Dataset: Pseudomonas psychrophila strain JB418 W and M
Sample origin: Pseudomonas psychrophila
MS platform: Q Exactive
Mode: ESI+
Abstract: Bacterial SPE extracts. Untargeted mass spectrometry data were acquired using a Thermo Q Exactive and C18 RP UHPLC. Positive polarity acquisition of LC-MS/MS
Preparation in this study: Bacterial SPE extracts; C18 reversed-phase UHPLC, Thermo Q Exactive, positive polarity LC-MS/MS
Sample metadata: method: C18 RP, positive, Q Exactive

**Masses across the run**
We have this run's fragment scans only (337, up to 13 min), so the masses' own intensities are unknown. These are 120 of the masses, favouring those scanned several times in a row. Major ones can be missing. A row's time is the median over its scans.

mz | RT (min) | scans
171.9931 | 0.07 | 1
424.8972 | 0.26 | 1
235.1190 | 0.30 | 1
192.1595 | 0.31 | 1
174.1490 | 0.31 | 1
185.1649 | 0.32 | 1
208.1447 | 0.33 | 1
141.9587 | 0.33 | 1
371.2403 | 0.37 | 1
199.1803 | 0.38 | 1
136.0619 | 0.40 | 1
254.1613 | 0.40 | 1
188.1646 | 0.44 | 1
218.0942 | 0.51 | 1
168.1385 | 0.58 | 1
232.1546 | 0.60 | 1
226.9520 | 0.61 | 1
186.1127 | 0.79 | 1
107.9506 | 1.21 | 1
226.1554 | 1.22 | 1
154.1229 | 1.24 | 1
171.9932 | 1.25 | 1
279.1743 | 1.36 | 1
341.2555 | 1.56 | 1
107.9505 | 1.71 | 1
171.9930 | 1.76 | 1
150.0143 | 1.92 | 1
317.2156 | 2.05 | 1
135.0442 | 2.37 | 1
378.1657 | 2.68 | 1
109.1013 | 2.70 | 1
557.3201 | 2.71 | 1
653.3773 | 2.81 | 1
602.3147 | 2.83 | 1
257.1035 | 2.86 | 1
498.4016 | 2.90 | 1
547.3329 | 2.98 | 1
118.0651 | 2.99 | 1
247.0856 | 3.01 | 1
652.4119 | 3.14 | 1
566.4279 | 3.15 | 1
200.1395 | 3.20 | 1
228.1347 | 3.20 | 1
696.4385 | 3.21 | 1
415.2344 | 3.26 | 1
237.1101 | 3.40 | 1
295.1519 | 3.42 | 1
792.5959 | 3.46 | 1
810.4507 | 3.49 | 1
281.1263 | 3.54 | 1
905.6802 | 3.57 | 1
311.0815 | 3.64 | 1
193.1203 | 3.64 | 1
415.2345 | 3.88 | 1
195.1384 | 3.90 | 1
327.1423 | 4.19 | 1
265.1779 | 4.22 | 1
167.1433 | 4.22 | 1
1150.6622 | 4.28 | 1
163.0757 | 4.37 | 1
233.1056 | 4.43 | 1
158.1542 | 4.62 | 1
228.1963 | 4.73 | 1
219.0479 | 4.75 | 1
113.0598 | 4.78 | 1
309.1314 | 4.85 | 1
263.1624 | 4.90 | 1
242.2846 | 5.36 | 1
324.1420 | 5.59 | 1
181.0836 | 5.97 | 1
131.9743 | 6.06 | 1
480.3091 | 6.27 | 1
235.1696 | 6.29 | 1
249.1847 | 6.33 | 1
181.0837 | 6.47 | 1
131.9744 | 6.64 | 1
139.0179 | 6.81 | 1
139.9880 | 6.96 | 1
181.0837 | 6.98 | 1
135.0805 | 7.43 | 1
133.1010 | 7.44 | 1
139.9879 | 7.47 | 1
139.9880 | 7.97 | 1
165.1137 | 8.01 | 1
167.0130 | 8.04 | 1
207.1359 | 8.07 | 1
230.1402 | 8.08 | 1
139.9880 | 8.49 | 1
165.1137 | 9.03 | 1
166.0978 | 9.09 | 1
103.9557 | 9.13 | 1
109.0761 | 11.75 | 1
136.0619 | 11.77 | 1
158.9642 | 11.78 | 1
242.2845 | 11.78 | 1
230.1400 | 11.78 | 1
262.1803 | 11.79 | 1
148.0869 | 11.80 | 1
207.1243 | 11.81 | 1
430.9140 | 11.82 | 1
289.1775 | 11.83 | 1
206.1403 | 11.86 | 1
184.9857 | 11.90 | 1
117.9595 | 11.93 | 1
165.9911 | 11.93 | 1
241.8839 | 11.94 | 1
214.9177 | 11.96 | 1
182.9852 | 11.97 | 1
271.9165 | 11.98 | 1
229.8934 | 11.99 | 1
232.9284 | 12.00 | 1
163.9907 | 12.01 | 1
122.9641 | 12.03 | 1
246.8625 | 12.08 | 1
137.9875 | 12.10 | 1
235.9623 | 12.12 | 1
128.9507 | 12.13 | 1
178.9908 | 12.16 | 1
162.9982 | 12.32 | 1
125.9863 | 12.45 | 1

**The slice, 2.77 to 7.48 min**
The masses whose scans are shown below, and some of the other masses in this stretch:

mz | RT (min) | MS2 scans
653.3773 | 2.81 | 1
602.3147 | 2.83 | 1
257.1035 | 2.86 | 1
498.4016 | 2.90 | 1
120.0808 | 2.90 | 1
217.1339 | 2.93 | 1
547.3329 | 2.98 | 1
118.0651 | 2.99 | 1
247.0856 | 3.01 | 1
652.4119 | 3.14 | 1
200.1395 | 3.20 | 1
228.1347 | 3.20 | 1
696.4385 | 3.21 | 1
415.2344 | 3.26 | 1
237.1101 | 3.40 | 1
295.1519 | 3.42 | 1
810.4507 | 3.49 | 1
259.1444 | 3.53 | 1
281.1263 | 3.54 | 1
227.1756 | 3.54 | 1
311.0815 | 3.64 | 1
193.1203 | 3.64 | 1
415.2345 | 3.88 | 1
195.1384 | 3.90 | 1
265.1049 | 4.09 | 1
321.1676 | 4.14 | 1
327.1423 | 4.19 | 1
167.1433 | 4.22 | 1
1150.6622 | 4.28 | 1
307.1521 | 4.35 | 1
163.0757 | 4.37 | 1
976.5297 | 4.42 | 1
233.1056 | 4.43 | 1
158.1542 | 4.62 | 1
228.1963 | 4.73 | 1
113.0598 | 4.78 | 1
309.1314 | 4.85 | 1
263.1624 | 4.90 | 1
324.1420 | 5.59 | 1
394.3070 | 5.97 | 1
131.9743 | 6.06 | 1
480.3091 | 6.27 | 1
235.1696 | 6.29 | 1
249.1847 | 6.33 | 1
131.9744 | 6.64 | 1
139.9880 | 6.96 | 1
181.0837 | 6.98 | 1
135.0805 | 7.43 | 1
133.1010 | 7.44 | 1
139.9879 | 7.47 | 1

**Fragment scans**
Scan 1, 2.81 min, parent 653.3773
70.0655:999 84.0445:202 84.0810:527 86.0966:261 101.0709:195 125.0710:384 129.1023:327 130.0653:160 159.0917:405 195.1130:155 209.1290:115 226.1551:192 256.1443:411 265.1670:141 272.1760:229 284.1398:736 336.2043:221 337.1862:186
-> C33H49N8O6+; most likely C33H48N8O6 as [M+H]+. No structure assigned. Confidence 0.95. Likely class: Carboxylic acids and derivatives.
Fragment ions: 337.1862 C14H23N7O3+•; 336.2043 C16H26N5O3+; 284.1398 C16H18N3O2+; 272.1760 C16H22N3O+; 265.1670 C13H21N4O2+; 256.1443 C15H18N3O+; 226.1551 C11H20N3O2+; 209.1290 C11H17N2O2+; 195.1130 C10H15N2O2+; 159.0917 C10H11N2+; 130.0653 C9H8N+; 129.1023 C6H13N2O+; 125.0710 C6H9N2O+; 101.0709 C4H9N2O+; 86.0966 C5H12N+; 84.0810 C5H10N+; 84.0445 C4H6NO+; 70.0655 C4H8N+

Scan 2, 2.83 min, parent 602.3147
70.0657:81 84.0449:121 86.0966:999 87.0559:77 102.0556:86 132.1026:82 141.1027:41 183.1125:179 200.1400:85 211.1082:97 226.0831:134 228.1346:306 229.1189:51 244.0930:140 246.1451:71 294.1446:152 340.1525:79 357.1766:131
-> C25H44N7O10+; most likely C25H43N7O10 as [M+H]+. No structure assigned. Confidence 0.97. Likely class: Carboxylic acids and derivatives.
Fragment ions: 294.1446 C14H20N3O4+; 246.1451 C10H20N3O4+; 244.0930 C9H14N3O5+; 228.1346 C10H18N3O3+; 211.1082 C10H15N2O3+; 200.1400 C9H18N3O2+; 183.1125 C9H15N2O2+; 141.1027 C7H13N2O+; 132.1026 C6H14NO2+; 102.0556 C4H8NO2+; 87.0559 C3H7N2O+; 86.0966 C5H12N+; 84.0449 C4H6NO+; 70.0657 C4H8N+

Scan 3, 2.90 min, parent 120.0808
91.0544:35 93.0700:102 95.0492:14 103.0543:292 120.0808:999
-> Composition C8H10N+; not identified further. Confidence 1.00.
Fragment ions: 120.0808 C8H10N+ precursor; 103.0543 C8H7+ (NH3 lost); 93.0700 C7H9+ (HCN lost); 91.0544 C7H7+ (CH3N lost)

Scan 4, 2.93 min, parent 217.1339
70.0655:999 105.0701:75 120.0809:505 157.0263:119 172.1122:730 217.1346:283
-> C13H17N2O+; most likely C13H16N2O as [M+H]+. No structure assigned. Confidence 0.74.
Fragment ions: 217.1346 C13H17N2O+ precursor; 172.1122 C12H14N+ (CH3NO lost); 120.0809 C8H10N+ (C5H7NO lost); 105.0701 C8H9+; 70.0655 C4H8N+

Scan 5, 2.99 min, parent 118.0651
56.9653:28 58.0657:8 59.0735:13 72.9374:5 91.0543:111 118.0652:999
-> Composition C8H8N+; not identified further. Confidence 1.00.
Fragment ions: 118.0652 C8H8N+ precursor; 91.0543 C7H7+ (HCN lost)

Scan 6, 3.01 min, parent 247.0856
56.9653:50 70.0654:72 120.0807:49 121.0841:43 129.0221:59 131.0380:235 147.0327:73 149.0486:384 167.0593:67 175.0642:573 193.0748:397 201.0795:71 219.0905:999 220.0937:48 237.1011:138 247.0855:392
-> Reads as calcium adduct ion (CaC9H19O5+). Confidence 0.96.

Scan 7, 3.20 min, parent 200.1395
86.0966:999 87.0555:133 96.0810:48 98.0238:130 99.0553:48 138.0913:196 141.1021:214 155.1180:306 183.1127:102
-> Tentative composition C9H18N3O2+. Confidence 0.90. Likely class: Carboxylic acids and derivatives.
Fragment ions: 183.1127 C9H15N2O2+ (NH3 lost); 155.1180 C8H15N2O+ (CH3NO lost); 141.1021 C7H13N2O+ (C2H5NO lost); 138.0913 C8H12NO+ (CH6N2O lost); 99.0553 C4H7N2O+; 98.0238 C4H4NO2+; 96.0810 C6H10N+; 87.0555 C3H7N2O+; 86.0966 C5H12N+

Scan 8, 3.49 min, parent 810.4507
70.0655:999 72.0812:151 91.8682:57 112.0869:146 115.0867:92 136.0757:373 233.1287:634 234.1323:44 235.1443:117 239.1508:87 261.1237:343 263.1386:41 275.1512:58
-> C40H60N9O9+; most likely C40H59N9O9 as [M+H]+. No structure assigned. Confidence 0.93. Likely class: Polypeptides.
Fragment ions: 275.1512 C14H19N4O2+; 263.1386 C14H19N2O3+; 261.1237 C14H17N2O3+; 239.1508 C11H19N4O2+; 235.1443 C13H19N2O2+; 233.1287 C13H17N2O2+; 136.0757 C8H10NO+; 115.0867 C5H11N2O+; 112.0869 C5H10N3+; 72.0812 C4H10N+; 70.0655 C4H8N+
Chance of each structure for C40H59N9O9 [M+H]+: CC(C)CC(NC(=O)C(Cc1ccc(O)cc1)NC(=O)C(CCCN=C(N)N)NC(=O)C(NC(=O)C(Cc1ccc(O)cc1)NC(=O)C1CCCN1)C(C)C)C(=O)O 0.10; other 0.90

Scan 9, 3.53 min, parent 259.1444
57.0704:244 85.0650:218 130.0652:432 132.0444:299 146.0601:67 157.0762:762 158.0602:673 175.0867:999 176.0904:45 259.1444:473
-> Level 3: related to the [M+H]+ ion of C5:0 Serotonin, CCCCC(=O)NCCc1c[nH]c2ccc(O)cc12, with -H2 (-2.0157 Da). Likely C15H18N2O2, observed as [M+H]+. Reads as two fewer hydrogens (one more ring or double bond). Treat the relationship as a lead only.
Fragment ions: 259.1444 C15H19N2O2+ precursor; 175.0867 C10H11N2O+ (C5H8O lost); 158.0602 C10H8NO+; 157.0762 C10H9N2+; 132.0444 C8H6NO+; 130.0652 C9H8N+; 85.0650 C5H9O+; 57.0704 C4H9+

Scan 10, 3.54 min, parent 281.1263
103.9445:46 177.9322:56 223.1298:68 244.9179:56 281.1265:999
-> Elutes with scan 9, and together they fit one molecule, C15H18N2O2, as [M+H]+ there and [M+Na]+ here. The ion is then C15H18N2NaO2+.

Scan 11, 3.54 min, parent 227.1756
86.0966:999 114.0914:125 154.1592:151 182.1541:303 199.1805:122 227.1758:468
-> Composition C12H23N2O2+; not identified further. Confidence 1.00. Likely class: Carboxylic acids and derivatives.
Fragment ions: 227.1758 C12H23N2O2+ precursor; 199.1805 C11H23N2O+ (CO lost); 182.1541 C11H20NO+ (CH3NO lost); 154.1592 C10H20N+ (C2H3NO2 lost); 114.0914 C6H12NO+; 86.0966 C5H12N+

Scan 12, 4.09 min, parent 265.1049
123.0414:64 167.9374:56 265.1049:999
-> Tentative composition C12H18NaO5+. Another ion of the same compound would help confirm this. Confidence 0.84.
Fragment ions: 265.1049 C12H18NaO5+ precursor; 123.0414 C5H8NaO2+

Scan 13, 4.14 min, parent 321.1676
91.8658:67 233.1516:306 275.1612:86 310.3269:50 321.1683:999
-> Composition C16H26NaO5+; not identified further. Confidence 0.93.
Fragment ions: 321.1683 C16H26NaO5+ precursor; 275.1612 C15H24NaO3+ (CH2O2 lost); 233.1516 C13H22NaO2+ (C3H4O3 lost)

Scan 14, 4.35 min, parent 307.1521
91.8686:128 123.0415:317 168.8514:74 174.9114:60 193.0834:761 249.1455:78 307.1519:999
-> Composition C15H24NaO5+; not identified further. Confidence 0.94.
Fragment ions: 307.1519 C15H24NaO5+ precursor; 249.1455 C13H22NaO3+ (C2H2O2 lost); 193.0834 C9H14NaO3+; 123.0415 C5H8NaO2+

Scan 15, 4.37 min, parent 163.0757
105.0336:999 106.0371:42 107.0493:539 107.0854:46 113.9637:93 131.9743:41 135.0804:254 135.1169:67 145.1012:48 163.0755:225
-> Composition C10H11O2+; not identified further. Confidence 1.00.
Fragment ions: 163.0755 C10H11O2+ precursor; 135.0804 C9H11O+ (CO lost); 107.0854 C8H11+ (C2O2 lost); 107.0493 C7H7O+ (C3H4O lost); 105.0336 C7H5O+ (C3H6O lost)
Chance of each structure for C10H10O2 [M+H]+: Allyl benzoate, C=CCOC(=O)c1ccccc1 0.40; 1-phenylbutane-1,2-dione, CCC(=O)C(=O)c1ccccc1 0.11; other 0.49

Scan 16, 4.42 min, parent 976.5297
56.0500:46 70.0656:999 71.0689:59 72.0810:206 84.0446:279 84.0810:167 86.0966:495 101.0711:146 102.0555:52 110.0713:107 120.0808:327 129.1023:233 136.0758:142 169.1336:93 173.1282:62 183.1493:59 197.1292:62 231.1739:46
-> Low-mass fragments fit 173.1282 C8H17N2O2+, 169.1336 C9H17N2O+, 136.0758 C8H10NO+, 129.1023 C6H13N2O+, 120.0808 C8H10N+, 110.0713 C5H8N3+, 102.0555 C4H8NO2+, 101.0711 C4H9N2O+, 86.0966 C5H12N+, 84.0810 C5H10N+, 84.0446 C4H6NO+, 72.0810 C4H10N+, 70.0656 C4H8N+. Often a marker: 120.0808 (phenylalanine immonium), 86.0966 (leucine or isoleucine immonium), 84.0810 (lysine or pipecolate immonium); isomers are possible.

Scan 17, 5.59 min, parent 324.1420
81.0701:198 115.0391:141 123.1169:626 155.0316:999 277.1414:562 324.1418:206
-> C14H23NNaO6+; most likely C14H23NO6 as [M+Na]+. No structure assigned. Confidence 0.97. Likely class: Fatty Acyls.
Fragment ions: 324.1418 C14H23NNaO6+ precursor; 155.0316 C5H8NaO4+; 123.1169 C9H15+; 115.0391 C5H7O3+; 81.0701 C6H9+

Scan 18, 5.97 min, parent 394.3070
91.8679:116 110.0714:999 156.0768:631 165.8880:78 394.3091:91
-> C22H40N3O3+; most likely C22H39N3O3 as [M+H]+. No structure assigned. Confidence 0.90.
Fragment ions: 394.3091 C22H40N3O3+ precursor; 156.0768 C6H10N3O2+; 110.0714 C5H8N3+

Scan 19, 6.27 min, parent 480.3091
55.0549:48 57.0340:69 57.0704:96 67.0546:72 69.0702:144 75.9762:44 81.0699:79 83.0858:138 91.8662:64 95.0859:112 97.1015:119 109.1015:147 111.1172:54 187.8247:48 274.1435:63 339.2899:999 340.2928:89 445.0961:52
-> lysophosphatidylethanolamine; LPE 18:1; C23H46NO7P; [M+H]+.
Fragment ions: 339.2899 C21H39O3+; 111.1172 C8H15+; 109.1015 C8H13+; 97.1015 C7H13+; 95.0859 C7H11+; 83.0858 C6H11+; 81.0699 C6H9+; 69.0702 C5H9+; 67.0546 C5H7+; 57.0704 C4H9+; 57.0340 C3H5O+; 55.0549 C4H7+

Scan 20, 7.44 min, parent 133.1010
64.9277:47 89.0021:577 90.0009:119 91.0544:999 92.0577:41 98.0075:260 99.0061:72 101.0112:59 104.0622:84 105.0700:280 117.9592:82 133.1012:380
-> Composition C10H13+; not identified further. Confidence 1.00.
Fragment ions: 133.1012 C10H13+ precursor; 105.0700 C8H9+ (C2H4 lost); 91.0544 C7H7+ (C3H6 lost)

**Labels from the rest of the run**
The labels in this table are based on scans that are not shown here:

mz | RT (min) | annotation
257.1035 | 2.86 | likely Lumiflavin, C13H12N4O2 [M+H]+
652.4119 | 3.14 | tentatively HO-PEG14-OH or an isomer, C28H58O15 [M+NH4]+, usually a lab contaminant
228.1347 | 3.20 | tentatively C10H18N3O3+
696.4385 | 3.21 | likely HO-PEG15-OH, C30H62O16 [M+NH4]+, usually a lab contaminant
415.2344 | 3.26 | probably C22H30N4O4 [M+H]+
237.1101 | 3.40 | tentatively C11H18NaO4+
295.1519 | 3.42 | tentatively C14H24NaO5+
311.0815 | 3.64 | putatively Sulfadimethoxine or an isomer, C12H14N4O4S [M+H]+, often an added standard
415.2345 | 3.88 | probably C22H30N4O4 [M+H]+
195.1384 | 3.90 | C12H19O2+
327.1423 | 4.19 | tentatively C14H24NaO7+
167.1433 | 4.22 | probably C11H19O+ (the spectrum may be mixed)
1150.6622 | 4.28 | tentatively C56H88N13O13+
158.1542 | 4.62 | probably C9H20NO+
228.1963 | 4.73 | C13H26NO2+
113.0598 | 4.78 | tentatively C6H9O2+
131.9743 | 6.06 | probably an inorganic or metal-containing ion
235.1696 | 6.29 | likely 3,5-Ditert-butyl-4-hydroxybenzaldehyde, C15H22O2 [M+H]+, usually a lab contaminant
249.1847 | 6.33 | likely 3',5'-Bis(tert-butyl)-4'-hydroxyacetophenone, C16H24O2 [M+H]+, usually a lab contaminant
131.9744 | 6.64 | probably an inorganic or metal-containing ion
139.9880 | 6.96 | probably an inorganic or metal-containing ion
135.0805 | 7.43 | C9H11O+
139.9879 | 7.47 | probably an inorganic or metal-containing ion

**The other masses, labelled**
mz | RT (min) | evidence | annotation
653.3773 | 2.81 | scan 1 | probably C33H48N8O6 [M+H]+
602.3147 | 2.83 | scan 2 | probably C25H43N7O10 [M+H]+
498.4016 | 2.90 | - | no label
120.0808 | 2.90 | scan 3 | C8H10N+
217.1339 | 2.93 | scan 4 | probably C13H16N2O [M+H]+
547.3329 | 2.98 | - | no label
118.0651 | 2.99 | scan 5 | C8H8N+
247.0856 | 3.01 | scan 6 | probably a calcium adduct ion
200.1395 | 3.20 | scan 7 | tentatively C9H18N3O2+
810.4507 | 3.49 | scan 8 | probably C40H59N9O9 [M+H]+
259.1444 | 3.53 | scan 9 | probably C15H18N2O2 [M+H]+
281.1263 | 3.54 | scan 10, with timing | probably [M+Na]+ of the molecule that gives 259.1444 (C15H18N2O2)
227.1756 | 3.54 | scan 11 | C12H23N2O2+
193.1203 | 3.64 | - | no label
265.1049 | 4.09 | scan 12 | tentatively C12H18NaO5+
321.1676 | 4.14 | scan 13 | C16H26NaO5+
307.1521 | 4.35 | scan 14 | C15H24NaO5+
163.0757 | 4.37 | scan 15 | C10H11O2+
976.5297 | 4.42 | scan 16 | no label
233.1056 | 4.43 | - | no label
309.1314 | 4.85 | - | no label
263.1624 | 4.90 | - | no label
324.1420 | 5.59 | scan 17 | probably C14H23NO6 [M+Na]+
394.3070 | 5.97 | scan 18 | probably C22H39N3O3 [M+H]+
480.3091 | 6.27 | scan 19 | LPE 18:1, C23H46NO7P [M+H]+
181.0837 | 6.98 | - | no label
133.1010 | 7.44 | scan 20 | C10H13+

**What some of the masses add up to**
- At 3.53 min, 2 masses probably come from one molecule, C15H18N2O2: 259.1444 [M+H]+ and 281.1263 [M+Na]+.